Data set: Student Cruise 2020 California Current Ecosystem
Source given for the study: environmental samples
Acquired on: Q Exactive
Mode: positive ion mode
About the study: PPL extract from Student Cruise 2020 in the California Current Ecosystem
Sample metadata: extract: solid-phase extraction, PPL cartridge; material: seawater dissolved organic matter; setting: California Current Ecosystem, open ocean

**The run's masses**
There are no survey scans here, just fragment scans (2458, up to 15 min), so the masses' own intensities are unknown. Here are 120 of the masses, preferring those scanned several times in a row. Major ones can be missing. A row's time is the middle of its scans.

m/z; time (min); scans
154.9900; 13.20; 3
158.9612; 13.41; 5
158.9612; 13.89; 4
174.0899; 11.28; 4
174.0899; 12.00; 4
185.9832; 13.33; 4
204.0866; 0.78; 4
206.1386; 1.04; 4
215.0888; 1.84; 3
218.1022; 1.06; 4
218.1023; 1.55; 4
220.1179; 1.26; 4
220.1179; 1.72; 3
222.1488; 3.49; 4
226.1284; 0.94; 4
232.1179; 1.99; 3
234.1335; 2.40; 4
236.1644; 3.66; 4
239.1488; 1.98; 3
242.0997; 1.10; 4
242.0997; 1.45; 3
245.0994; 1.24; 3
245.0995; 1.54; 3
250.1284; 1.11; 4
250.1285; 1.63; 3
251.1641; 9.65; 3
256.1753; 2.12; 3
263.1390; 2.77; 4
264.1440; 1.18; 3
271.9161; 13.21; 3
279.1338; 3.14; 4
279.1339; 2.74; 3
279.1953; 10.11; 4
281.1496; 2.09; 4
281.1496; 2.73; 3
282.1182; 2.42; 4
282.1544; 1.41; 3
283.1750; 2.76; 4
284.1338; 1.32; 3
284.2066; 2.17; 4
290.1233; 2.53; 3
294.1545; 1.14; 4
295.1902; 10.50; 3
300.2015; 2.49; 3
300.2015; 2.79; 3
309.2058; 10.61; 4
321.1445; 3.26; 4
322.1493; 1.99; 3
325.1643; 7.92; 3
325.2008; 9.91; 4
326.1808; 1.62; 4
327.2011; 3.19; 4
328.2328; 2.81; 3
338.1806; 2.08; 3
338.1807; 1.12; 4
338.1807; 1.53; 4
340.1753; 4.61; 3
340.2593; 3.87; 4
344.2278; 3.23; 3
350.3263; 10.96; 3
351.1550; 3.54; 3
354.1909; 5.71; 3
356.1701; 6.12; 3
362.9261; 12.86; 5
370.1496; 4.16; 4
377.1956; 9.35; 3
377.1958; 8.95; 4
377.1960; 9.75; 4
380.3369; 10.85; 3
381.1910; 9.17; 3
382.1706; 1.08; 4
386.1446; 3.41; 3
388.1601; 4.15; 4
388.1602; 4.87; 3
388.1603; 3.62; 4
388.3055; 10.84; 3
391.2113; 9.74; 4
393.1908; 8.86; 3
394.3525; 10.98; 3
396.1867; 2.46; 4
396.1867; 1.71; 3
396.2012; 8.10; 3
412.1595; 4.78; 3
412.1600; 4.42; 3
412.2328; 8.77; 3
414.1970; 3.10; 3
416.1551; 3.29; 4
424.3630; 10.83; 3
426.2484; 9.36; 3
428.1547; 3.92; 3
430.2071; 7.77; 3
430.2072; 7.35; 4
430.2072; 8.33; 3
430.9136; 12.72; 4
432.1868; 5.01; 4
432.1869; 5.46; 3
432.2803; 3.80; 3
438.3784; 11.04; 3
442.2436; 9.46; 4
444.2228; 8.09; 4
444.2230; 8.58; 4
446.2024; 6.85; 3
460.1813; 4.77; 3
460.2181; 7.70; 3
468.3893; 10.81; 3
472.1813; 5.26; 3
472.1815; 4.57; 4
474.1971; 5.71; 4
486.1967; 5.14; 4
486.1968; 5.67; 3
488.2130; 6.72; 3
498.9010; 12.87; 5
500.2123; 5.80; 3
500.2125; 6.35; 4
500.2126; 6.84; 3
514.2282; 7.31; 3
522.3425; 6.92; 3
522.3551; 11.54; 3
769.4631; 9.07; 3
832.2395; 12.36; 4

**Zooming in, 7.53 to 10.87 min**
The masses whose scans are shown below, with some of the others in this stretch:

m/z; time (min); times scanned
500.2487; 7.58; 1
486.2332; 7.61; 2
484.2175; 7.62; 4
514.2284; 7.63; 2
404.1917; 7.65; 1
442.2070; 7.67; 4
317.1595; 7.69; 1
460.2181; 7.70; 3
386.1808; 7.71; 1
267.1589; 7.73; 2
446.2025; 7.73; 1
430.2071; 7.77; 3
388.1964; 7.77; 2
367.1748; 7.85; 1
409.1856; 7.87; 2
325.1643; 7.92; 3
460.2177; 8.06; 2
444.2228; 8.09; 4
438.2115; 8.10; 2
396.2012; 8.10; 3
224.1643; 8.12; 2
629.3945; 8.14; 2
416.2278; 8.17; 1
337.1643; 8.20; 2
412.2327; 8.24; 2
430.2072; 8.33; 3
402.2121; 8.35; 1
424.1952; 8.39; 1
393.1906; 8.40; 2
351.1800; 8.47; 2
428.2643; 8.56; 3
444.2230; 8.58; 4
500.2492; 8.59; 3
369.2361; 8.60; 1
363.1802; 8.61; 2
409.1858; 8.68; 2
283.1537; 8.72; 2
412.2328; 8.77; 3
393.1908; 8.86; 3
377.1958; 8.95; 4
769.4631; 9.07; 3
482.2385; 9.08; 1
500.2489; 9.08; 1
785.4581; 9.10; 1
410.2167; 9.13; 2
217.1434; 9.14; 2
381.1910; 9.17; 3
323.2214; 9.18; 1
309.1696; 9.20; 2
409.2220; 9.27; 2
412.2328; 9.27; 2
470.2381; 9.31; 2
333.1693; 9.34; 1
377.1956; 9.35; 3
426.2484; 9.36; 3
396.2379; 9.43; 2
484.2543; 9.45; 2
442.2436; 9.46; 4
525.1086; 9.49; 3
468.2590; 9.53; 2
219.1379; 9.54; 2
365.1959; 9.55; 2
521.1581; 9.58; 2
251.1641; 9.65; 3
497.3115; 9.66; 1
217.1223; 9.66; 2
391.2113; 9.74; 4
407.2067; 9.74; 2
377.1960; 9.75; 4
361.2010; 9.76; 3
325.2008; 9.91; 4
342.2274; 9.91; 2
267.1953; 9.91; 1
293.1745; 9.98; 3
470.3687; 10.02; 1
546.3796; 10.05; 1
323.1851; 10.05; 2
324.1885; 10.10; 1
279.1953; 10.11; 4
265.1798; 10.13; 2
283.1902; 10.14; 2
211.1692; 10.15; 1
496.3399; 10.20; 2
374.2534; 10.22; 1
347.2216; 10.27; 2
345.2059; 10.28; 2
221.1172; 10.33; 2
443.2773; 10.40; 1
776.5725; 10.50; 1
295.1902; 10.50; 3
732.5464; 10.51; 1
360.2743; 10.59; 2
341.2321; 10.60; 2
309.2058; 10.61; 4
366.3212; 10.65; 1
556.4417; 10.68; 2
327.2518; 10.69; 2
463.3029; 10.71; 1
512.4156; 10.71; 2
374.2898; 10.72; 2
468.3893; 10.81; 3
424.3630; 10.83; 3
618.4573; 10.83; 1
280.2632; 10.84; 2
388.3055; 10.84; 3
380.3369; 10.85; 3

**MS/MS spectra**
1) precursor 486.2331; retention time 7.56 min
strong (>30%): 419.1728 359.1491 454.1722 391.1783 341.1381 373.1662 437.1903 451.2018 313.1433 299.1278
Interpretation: Composition C23H36NO10+; not identified further.

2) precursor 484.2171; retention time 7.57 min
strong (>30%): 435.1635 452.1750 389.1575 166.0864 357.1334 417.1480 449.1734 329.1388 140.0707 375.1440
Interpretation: Tentative composition C23H34NO10+.

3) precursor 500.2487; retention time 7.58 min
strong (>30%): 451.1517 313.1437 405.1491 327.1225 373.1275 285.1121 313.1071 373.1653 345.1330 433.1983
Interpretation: Tentative composition C24H38NO10+. This spectrum alone may not be enough to confirm it. Much of the strong signal is not assigned to this ion.

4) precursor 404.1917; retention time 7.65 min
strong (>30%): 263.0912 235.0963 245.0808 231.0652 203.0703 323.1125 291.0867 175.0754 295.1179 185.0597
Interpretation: Likely calcium adduct ion: CaC12H34N3O9+. Estimated probability 0.71.

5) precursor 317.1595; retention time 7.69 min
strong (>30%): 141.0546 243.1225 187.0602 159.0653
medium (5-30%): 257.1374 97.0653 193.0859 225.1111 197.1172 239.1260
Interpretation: Ion C15H25O7+, likely [M+H]+ of C15H24O7; structure open. Estimated probability 0.89.
Fragment ions:
  m/z 243.1225 C12H19O5+ (C3H6O2 lost)
  m/z 197.1172 C11H17O3+ (C4H8O4 lost)
  m/z 187.0602 C8H11O5+ (C7H14O2 lost)
  m/z 159.0653 C7H11O4+ (C8H14O3 lost)
  m/z 141.0546 C7H9O3+ (C8H16O4 lost)
  m/z 97.0653 C6H9O+

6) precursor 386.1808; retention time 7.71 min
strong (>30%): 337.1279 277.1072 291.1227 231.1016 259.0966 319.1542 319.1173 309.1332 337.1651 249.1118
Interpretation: Ion C18H28NO8+, likely [M+NH4]+ of C18H24O8; structure open. Estimated probability 0.98.
Fragment ions:
  m/z 309.1332 C16H21O6+ (C2H7NO2 lost)
  m/z 291.1227 C16H19O5+
  m/z 277.1072 C15H17O5+
  m/z 259.0966 C15H15O4+

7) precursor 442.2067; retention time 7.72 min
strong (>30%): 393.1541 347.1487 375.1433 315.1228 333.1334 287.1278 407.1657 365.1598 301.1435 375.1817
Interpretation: Composition C21H32NO9+; not identified further. Estimated probability 1.00.
Fragment ions:
  m/z 365.1598 C19H25O7+ (C2H7NO2 lost)
  m/z 333.1334 C18H21O6+
  m/z 315.1228 C18H19O5+
  m/z 301.1435 C18H21O4+

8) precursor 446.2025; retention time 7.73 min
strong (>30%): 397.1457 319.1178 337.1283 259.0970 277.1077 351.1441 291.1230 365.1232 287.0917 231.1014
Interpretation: Ion C20H32NO10+, likely [M+NH4]+ of C20H28O10; structure open. Estimated probability 0.94.
Fragment ions:
  m/z 365.1232 C18H21O8+
  m/z 351.1441 C18H23O7+
  m/z 337.1283 C17H21O7+
  m/z 319.1178 C17H19O6+
  m/z 231.1014 C14H15O3+

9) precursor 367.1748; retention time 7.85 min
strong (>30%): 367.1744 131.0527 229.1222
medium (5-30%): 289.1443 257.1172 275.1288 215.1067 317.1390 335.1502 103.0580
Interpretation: Ion C19H27O7+, likely [M+H]+ of C19H26O7; structure open. Estimated probability 0.91.
Fragment ions:
  m/z 367.1744 C19H27O7+ precursor
  m/z 335.1502 C18H23O6+ (CH4O lost)
  m/z 317.1390 C18H21O5+
  m/z 289.1443 C17H21O4+ (C2H6O3 lost)
  m/z 275.1288 C16H19O4+ (C3H8O3 lost)
  m/z 257.1172 C16H17O3+
  m/z 229.1222 C15H17O2+ (C4H10O5 lost)
  m/z 215.1067 C14H15O2+ (C5H12O5 lost)

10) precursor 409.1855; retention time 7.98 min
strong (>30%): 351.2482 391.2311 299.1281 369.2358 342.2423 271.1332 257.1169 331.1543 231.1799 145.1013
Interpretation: Ion C21H29O8+, likely [M+H]+ of C21H28O8; structure open. Estimated probability 0.97.
Fragment ions:
  m/z 331.1543 C19H23O5+ (C2H6O3 lost)
  m/z 299.1281 C18H19O4+
  m/z 271.1332 C17H19O3+ (C4H10O5 lost)
  m/z 145.1013 C11H13+

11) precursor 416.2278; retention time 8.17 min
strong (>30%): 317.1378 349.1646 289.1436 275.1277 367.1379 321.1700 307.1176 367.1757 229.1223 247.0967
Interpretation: Ion C20H34NO8+, likely [M+NH4]+ of C20H30O8; structure open.

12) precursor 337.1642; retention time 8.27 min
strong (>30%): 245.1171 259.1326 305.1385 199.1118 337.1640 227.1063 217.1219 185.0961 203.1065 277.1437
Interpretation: Ion C18H25O6+, likely [M+H]+ of C18H24O6; structure open. Estimated probability 0.86.
Fragment ions:
  m/z 337.1640 C18H25O6+ precursor
  m/z 305.1385 C17H21O5+ (CH4O lost)
  m/z 277.1437 C16H21O4+ (C2H4O2 lost)
  m/z 245.1171 C15H17O3+ (C3H8O3 lost)
  m/z 203.1065 C13H15O2+ (C5H10O4 lost)
  m/z 199.1118 C14H15O+ (C4H10O5 lost)
  m/z 185.0961 C13H13O+ (C5H12O5 lost)

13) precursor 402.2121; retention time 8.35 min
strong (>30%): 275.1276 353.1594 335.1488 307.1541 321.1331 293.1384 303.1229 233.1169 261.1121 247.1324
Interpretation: Ion C19H32NO8+, likely [M+NH4]+ of C19H28O8; structure open. Estimated probability 0.97.
Fragment ions:
  m/z 353.1594 C18H25O7+
  m/z 335.1488 C18H23O6+
  m/z 321.1331 C17H21O6+
  m/z 307.1541 C17H23O5+
  m/z 303.1229 C17H19O5+
  m/z 293.1384 C16H21O5+

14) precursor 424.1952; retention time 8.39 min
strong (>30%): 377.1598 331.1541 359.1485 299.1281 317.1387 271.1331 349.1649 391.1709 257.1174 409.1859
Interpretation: Tentative composition C21H30NO8+. Estimated probability 0.56.
Fragment ions:
  m/z 377.1598 C20H25O7+ (CH5NO lost)
  m/z 349.1649 C19H25O6+ (C2H5NO2 lost)
  m/z 331.1541 C19H23O5+ (C2H7NO3 lost)
  m/z 317.1387 C18H21O5+ (C3H9NO3 lost)
  m/z 299.1281 C18H19O4+
  m/z 271.1331 C17H19O3+ (C4H11NO5 lost)
  m/z 257.1174 C16H17O3+ (C5H13NO5 lost)

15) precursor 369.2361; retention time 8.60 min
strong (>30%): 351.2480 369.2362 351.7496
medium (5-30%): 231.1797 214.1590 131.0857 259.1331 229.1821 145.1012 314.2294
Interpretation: Fragments with one fitting formula: 145.1012 C11H13+, 131.0857 C10H11+. Formula: undetermined. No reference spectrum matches.

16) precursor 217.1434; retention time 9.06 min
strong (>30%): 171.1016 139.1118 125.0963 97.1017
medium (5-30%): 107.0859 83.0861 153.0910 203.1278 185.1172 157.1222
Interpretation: Ion C11H21O4+, likely [M+H]+ of C11H20O4; structure open. Estimated probability 1.00.
Chance of each structure for C11H20O4 [M+H]+:
  Undecanedioic acid, O=C(O)CCCCCCCCCC(=O)O (29%)
  Dimethyl azelate, COC(=O)CCCCCCCC(=O)OC (13%)
  10-Methoxy-10-oxodecanoic acid, COC(=O)CCCCCCCCC(=O)O (10%)
  azelaic acid monoethyl ester, CCOC(=O)CCCCCCCC(=O)O (5%)
  not listed (43%)
Fragment ions:
  m/z 203.1278 C10H19O4+ (CH2 lost)
  m/z 185.1172 C10H17O3+ (CH4O lost)
  m/z 171.1016 C9H15O3+ (C2H6O lost)
  m/z 157.1222 C9H17O2+ (C2H4O2 lost)
  m/z 153.0910 C9H13O2+
  m/z 139.1118 C9H15O+ (C2H6O3 lost)
  m/z 125.0963 C8H13O+ (C3H8O3 lost)
  m/z 107.0859 C8H11+
  m/z 97.1017 C7H13+ (C4H8O4 lost)
  m/z 83.0861 C6H11+ (C5H10O4 lost)

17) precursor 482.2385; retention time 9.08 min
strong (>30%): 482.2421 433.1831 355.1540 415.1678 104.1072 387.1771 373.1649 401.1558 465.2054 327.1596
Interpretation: Composition C24H36NO9+; not identified further. Estimated probability 1.00.
Fragment ions:
  m/z 482.2421 C24H36NO9+ precursor
  m/z 373.1649 C21H25O6+
  m/z 355.1540 C21H23O5+

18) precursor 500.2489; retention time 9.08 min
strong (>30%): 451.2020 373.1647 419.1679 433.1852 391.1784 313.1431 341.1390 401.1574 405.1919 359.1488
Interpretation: Ion C24H38NO10+, likely [M+NH4]+ of C24H34O10; structure open. Estimated probability 0.85.
Fragment ions:
  m/z 405.1919 C22H29O7+
  m/z 373.1647 C21H25O6+

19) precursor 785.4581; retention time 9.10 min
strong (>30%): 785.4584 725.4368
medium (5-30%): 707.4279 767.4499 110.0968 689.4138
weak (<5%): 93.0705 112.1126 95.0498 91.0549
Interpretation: Precursor loses H2O to 767.4499. Fragments with one fitting formula: 112.1126 C7H14N+, 110.0968 C7H12N+, 95.0498 C6H7O+, 93.0705 C7H9+, 91.0549 C7H7+. Formula: undetermined. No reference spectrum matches.

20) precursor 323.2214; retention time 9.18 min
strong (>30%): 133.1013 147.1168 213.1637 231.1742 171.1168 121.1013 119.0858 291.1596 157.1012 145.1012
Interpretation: A weak lead: MG 16:4, C19H30O4, [M+H]+. Estimated probability 0.51.
Fragment ions:
  m/z 231.1742 C16H23O+ (C3H8O3 lost)
  m/z 213.1637 C16H21+
  m/z 171.1168 C13H15+
  m/z 157.1012 C12H13+
  m/z 147.1168 C11H15+ (C8H16O4 lost)
  m/z 145.1012 C11H13+ (C8H18O4 lost)
  m/z 133.1013 C10H13+ (C9H18O4 lost)
  m/z 121.1013 C9H13+
  m/z 119.0858 C9H11+

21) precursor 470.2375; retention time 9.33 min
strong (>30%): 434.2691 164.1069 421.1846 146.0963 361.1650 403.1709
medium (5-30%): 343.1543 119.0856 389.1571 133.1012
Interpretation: Fragments with one fitting formula: 146.0963 C10H12N+, 133.1012 C10H13+, 119.0856 C9H11+. Formula: undetermined. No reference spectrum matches.

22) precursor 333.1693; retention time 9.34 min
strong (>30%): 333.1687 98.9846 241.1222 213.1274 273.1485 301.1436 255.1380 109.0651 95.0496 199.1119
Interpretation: Composition C19H25O5+; not identified further. This scan alone may not settle the call. Estimated probability 0.97.
Fragment ions:
  m/z 333.1687 C19H25O5+ precursor
  m/z 301.1436 C18H21O4+ (CH4O lost)
  m/z 273.1485 C17H21O3+ (C2H4O2 lost)
  m/z 255.1380 C17H19O2+ (C2H6O3 lost)
  m/z 241.1222 C16H17O2+ (C3H8O3 lost)
  m/z 213.1274 C15H17O+ (C4H8O4 lost)
  m/z 199.1119 C14H15O+ (C5H10O4 lost)
  m/z 109.0651 C7H9O+
  m/z 95.0496 C6H7O+

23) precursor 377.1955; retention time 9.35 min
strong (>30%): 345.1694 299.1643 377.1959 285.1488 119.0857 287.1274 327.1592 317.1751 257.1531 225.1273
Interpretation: Ion C21H29O6+, likely [M+H]+ of C21H28O6; structure open. Estimated probability 0.87.
Fragment ions:
  m/z 377.1959 C21H29O6+ precursor
  m/z 327.1592 C20H23O4+
  m/z 317.1751 C19H25O4+ (C2H4O2 lost)
  m/z 299.1643 C19H23O3+ (C2H6O3 lost)
  m/z 285.1488 C18H21O3+ (C3H8O3 lost)
  m/z 225.1273 C16H17O+ (C5H12O5 lost)
  m/z 119.0857 C9H11+

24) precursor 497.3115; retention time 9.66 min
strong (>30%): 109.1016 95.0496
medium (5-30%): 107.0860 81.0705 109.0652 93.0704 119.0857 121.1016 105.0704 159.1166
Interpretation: Ion C27H45O8+, likely [M+H]+ of C27H44O8; structure open. Estimated probability 0.83.
Fragment ions:
  m/z 159.1166 C12H15+
  m/z 121.1016 C9H13+
  m/z 119.0857 C9H11+
  m/z 109.1016 C8H13+
  m/z 109.0652 C7H9O+
  m/z 107.0860 C8H11+
  m/z 105.0704 C8H9+
  m/z 95.0496 C6H7O+
  m/z 93.0704 C7H9+
  m/z 81.0705 C6H9+

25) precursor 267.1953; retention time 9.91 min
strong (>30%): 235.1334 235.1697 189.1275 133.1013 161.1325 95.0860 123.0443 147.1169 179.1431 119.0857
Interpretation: Composition C16H27O3+; not identified further. Estimated probability 1.00.
Fragment ions:
  m/z 235.1697 C15H23O2+ (CH4O lost)
  m/z 189.1275 C13H17O+
  m/z 179.1431 C12H19O+ (C4H8O2 lost)
  m/z 161.1325 C12H17+ (C4H10O3 lost)
  m/z 147.1169 C11H15+ (C5H12O3 lost)
  m/z 133.1013 C10H13+ (C6H14O3 lost)
  m/z 123.0443 C7H7O2+ (C9H20O lost)
  m/z 119.0857 C9H11+ (C7H16O3 lost)
  m/z 95.0860 C7H11+ (C9H16O3 lost)

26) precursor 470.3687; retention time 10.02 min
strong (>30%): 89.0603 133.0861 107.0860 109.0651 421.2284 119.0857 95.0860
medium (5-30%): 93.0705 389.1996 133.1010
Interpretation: Tentatively CCCCCCCCCOCCOCCOCCOCCOCCOCCOCCO (C23H48O8, [M+NH4]+). Estimated probability 0.55. Class: Organooxygen compounds. This scan alone may not settle the call.
Chance of each structure for C23H48O8 [M+NH4]+:
  CCCCCCCCCOCCOCCOCCOCCOCCOCCOCCO (55%)
  not listed (45%)
Fragment ions:
  m/z 133.1010 C10H13+
  m/z 133.0861 C6H13O3+
  m/z 119.0857 C9H11+
  m/z 109.0651 C7H9O+
  m/z 107.0860 C8H11+
  m/z 95.0860 C7H11+
  m/z 93.0705 C7H9+
  m/z 89.0603 C4H9O2+

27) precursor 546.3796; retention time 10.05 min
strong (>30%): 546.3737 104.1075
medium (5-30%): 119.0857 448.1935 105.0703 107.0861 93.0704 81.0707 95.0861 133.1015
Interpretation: Fragments with one fitting formula: 133.1015 C10H13+, 119.0857 C9H11+, 107.0861 C8H11+, 105.0703 C8H9+, 104.1075 C5H14NO+, 95.0861 C7H11+, 93.0704 C7H9+. Often a marker: 104.1075 (choline); isomers are possible. Formula: undetermined. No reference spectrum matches.

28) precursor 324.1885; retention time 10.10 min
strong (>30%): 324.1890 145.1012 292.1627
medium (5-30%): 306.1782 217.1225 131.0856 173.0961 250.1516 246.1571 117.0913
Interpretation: Tentative composition C18H27O5+. What was isolated is the M+1 isotope of that ion. Estimated probability 0.64.

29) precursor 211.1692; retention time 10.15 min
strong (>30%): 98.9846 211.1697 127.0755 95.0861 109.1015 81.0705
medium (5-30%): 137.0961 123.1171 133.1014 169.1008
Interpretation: Ion C13H23O2+, likely [M+H]+ of C13H22O2; structure open. Estimated probability 0.89.
Fragment ions:
  m/z 211.1697 C13H23O2+ precursor
  m/z 137.0961 C9H13O+ (C4H10O lost)
  m/z 133.1014 C10H13+
  m/z 127.0755 C7H11O2+ (C6H12 lost)
  m/z 123.1171 C9H15+ (C4H8O2 lost)
  m/z 109.1015 C8H13+ (C5H10O2 lost)
  m/z 95.0861 C7H11+ (C6H12O2 lost)
  m/z 81.0705 C6H9+ (C7H14O2 lost)

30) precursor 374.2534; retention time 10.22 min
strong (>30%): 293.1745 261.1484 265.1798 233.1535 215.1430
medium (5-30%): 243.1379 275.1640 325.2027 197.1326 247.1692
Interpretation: Ion C19H36NO6+, likely [M+NH4]+ of C19H32O6; structure open.

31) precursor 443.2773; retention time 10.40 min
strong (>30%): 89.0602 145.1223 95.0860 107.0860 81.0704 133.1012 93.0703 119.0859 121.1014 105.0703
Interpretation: Ion C20H44O8P+, likely [M+H]+ of C20H43O8P; structure open. Estimated probability 0.89. Class: Organic phosphoric acids and derivatives. This scan alone may not settle the call.
Chance of each structure for C20H43O8P [M+H]+:
  CCCCOCCOCCOP(=O)(OCCOCCCC)OCCOCCCC (in silico) (7%)
  CCCCOCCOCCOP(=O)(OCCCC)OCCOCCOCCCC (in silico) (7%)
  not listed (86%)
Fragment ions:
  m/z 145.1223 C8H17O2+
  m/z 133.1012 C10H13+
  m/z 121.1014 C9H13+
  m/z 119.0859 C9H11+
  m/z 107.0860 C8H11+
  m/z 105.0703 C8H9+
  m/z 95.0860 C7H11+
  m/z 93.0703 C7H9+
  m/z 89.0602 C4H9O2+
  m/z 81.0704 C6H9+

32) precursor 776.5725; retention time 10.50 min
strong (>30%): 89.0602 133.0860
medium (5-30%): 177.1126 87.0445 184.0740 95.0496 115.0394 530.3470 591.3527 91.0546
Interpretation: Tentative composition C38H82NO14+. Estimated probability 0.50.
Chance of each structure for C38H78O14 [M+NH4]+:
  CCCCCCCCCCCCOCCOCCOCCOCCOCCOCCOCCOCCOCCOCCOCCOCCOCCO (42%)
  not listed (58%)
Fragment ions:
  m/z 177.1126 C8H17O4+
  m/z 133.0860 C6H13O3+
  m/z 115.0394 C5H7O3+
  m/z 95.0496 C6H7O+
  m/z 91.0546 C7H7+
  m/z 89.0602 C4H9O2+
  m/z 87.0445 C4H7O2+

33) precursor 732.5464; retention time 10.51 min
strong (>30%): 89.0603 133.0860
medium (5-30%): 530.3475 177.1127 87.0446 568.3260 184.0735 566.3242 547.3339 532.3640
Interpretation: Tentatively CCCCCCCCCCCCOCCOCCOCCOCCOCCOCCOCCOCCOCCOCCOCCOCCO or a related isomer (C36H74O13, [M+NH4]+). Estimated probability 0.55.
Fragment ions:
  m/z 547.3339 C24H51O13+ (C12H27N lost)
  m/z 177.1127 C8H17O4+
  m/z 133.0860 C6H13O3+
  m/z 89.0603 C4H9O2+
  m/z 87.0446 C4H7O2+

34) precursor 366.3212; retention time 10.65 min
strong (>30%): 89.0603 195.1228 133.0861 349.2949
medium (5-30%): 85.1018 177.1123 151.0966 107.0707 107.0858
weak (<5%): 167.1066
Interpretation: Tentatively 2-[2-[2-(2-undecoxyethoxy)ethoxy]ethoxy]ethanol, CCCCCCCCCCCOCCOCCOCCOCCO or a related isomer (C19H40O5, [M+NH4]+). Estimated probability 0.51. Class: Organooxygen compounds.
Chance of each structure for C19H40O5 [M+NH4]+:
  2-[2-[2-(2-undecoxyethoxy)ethoxy]ethoxy]ethanol, CCCCCCCCCCCOCCOCCOCCOCCO (27%)
  not listed (73%)
Fragment ions:
  m/z 349.2949 C19H41O5+ (NH3 lost)
  m/z 195.1228 C8H19O5+ (C11H25N lost)
  m/z 167.1066 C10H15O2+
  m/z 151.0966 C6H15O4+
  m/z 107.0858 C8H11+
  m/z 107.0707 C4H11O3+
  m/z 85.1018 C6H13+

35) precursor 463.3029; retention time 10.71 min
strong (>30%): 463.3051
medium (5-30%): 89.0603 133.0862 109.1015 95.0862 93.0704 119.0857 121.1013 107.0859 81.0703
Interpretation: Ion C25H44NaO6+, likely [M+Na]+ of C25H44O6; structure open. This ion alone may not settle the call. Estimated probability 0.83.
Fragment ions:
  m/z 463.3051 C25H44NaO6+ precursor
  m/z 121.1013 C9H13+
  m/z 119.0857 C9H11+
  m/z 109.1015 C8H13+
  m/z 107.0859 C8H11+
  m/z 95.0862 C7H11+
  m/z 93.0704 C7H9+
  m/z 81.0703 C6H9+

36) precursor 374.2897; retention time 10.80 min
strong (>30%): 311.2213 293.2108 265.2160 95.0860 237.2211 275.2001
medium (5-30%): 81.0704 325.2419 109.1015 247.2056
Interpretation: Ion C20H40NO5+, likely [M+NH4]+ of C20H36O5; structure open. Estimated probability 0.96.
Fragment ions:
  m/z 265.2160 C17H29O2+
  m/z 247.2056 C17H27O+
  m/z 237.2211 C16H29O+ (C4H11NO4 lost)
  m/z 109.1015 C8H13+
  m/z 95.0860 C7H11+
  m/z 81.0704 C6H9+

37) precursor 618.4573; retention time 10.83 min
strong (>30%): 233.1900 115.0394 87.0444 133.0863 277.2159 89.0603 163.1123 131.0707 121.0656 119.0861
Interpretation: Formula candidates: C33H64NO9+ 0.68. Assuming C33H64NO9+: peaks explained: 233.1900 C16H25O+, 163.1123 C11H15O+, 131.0707 C6H11O3+, 121.0656 C8H9O+, 119.0861 C9H11+, 115.0394 C5H7O3+, 87.0444 C4H7O2+. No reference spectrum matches.

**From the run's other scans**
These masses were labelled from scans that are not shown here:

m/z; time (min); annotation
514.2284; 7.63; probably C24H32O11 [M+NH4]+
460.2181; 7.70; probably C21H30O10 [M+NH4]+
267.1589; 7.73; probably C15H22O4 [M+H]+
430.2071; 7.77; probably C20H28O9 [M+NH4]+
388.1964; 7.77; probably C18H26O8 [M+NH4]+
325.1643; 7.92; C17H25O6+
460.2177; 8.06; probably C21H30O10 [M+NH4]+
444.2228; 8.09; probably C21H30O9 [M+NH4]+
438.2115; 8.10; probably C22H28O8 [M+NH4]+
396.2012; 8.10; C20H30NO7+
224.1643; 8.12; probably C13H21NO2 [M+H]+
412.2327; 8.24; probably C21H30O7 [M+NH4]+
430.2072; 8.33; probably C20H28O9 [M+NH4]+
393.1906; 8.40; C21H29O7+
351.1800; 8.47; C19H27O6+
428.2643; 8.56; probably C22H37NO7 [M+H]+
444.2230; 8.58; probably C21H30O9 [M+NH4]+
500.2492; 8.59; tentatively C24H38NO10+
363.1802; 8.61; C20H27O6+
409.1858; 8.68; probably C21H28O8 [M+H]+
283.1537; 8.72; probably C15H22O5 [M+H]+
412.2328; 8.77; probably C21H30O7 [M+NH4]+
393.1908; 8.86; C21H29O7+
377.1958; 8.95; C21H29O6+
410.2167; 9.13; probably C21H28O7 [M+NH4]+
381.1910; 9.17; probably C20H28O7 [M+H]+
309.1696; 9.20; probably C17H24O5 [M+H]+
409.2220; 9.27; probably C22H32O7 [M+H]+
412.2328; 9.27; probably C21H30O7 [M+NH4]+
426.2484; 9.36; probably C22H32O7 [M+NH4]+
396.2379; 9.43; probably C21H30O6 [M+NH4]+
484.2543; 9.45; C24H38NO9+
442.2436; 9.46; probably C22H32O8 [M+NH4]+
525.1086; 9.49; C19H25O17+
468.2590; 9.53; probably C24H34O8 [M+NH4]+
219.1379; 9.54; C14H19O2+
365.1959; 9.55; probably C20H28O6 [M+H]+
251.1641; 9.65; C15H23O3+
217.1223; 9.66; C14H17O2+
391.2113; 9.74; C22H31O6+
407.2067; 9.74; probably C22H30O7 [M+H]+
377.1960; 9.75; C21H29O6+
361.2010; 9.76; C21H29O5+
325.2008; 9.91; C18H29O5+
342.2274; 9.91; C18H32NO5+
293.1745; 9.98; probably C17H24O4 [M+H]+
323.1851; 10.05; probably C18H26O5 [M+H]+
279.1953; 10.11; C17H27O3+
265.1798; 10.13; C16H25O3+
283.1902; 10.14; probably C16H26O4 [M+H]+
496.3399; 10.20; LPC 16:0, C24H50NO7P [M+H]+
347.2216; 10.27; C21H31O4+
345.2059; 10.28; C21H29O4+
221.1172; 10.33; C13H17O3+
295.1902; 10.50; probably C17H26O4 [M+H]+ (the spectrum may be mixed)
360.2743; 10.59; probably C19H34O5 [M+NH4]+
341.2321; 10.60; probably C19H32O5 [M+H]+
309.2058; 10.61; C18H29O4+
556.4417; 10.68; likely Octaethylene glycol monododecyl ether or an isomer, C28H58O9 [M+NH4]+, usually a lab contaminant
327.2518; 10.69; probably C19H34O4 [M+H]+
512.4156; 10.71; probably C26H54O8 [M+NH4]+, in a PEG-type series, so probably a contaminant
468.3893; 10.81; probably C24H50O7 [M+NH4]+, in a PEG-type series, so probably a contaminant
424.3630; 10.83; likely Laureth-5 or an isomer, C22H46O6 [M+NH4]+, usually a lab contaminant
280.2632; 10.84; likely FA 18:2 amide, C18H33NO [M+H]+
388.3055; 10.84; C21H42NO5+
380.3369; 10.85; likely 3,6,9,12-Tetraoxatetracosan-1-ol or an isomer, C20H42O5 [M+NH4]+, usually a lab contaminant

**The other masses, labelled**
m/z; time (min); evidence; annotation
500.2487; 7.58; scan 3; tentatively C24H38NO10+ (the spectrum may be mixed)
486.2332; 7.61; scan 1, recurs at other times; probably C23H36NO10+ (perhaps background, or a peak's tail)
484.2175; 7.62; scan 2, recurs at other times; tentatively C23H34NO10+ (perhaps background, or a peak's tail)
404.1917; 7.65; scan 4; probably a calcium adduct ion
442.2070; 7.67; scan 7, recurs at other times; C21H32NO9+ (perhaps background, or a peak's tail)
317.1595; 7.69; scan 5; probably C15H24O7 [M+H]+
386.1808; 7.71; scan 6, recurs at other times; probably C18H24O8 [M+NH4]+ (perhaps background, or a peak's tail)
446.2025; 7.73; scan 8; probably C20H28O10 [M+NH4]+
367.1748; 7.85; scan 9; probably C19H26O7 [M+H]+
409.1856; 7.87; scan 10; probably C21H28O8 [M+H]+
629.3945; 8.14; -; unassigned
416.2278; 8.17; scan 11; probably C20H30O8 [M+NH4]+
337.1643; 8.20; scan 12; probably C18H24O6 [M+H]+
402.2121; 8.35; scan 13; probably C19H28O8 [M+NH4]+
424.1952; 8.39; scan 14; tentatively C21H30NO8+
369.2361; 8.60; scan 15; unassigned
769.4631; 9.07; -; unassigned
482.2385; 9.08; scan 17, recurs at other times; C24H36NO9+ (perhaps background, or a peak's tail)
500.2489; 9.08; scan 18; probably C24H34O10 [M+NH4]+
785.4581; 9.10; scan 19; unassigned
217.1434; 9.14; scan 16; probably C11H20O4 [M+H]+
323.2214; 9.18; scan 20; tentatively MG 16:4, C19H30O4 [M+H]+
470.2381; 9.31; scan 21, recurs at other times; unassigned (perhaps background, or a peak's tail)
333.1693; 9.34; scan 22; probably C19H25O5+
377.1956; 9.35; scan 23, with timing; probably [M+H-H2O]+ of the molecule that gives 412.2328 (C21H30O7)
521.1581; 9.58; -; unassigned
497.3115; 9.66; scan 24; probably C27H44O8 [M+H]+
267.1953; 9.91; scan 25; C16H27O3+
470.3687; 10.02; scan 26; tentatively CCCCCCCCCOCCOCCOCCOCCOCCOCCOCCO, C23H48O8 [M+NH4]+, usually a lab contaminant
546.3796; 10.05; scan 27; unassigned
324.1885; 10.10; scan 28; perhaps an isotope peak of C18H27O5+
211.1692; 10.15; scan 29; probably C13H22O2 [M+H]+
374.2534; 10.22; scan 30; probably C19H32O6 [M+NH4]+
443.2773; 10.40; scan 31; probably C20H43O8P [M+H]+
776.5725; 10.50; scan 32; tentatively C38H82NO14+, in a PEG-type series, so probably a contaminant
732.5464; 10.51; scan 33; tentatively CCCCCCCCCCCCOCCOCCOCCOCCOCCOCCOCCOCCOCCOCCOCCOCCO or an isomer, C36H74O13 [M+NH4]+, usually a lab contaminant
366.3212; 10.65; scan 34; tentatively 2-[2-[2-(2-undecoxyethoxy)ethoxy]ethoxy]ethanol or an isomer, C19H40O5 [M+NH4]+, usually a lab contaminant
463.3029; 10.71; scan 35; probably C25H44O6 [M+Na]+
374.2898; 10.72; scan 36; probably C20H36O5 [M+NH4]+
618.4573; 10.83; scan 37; unassigned

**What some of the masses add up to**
- At 9.27 min, 2 masses probably come from one molecule, C21H30O7: 412.2328 [M+NH4]+ and 377.1956 [M+H-H2O]+.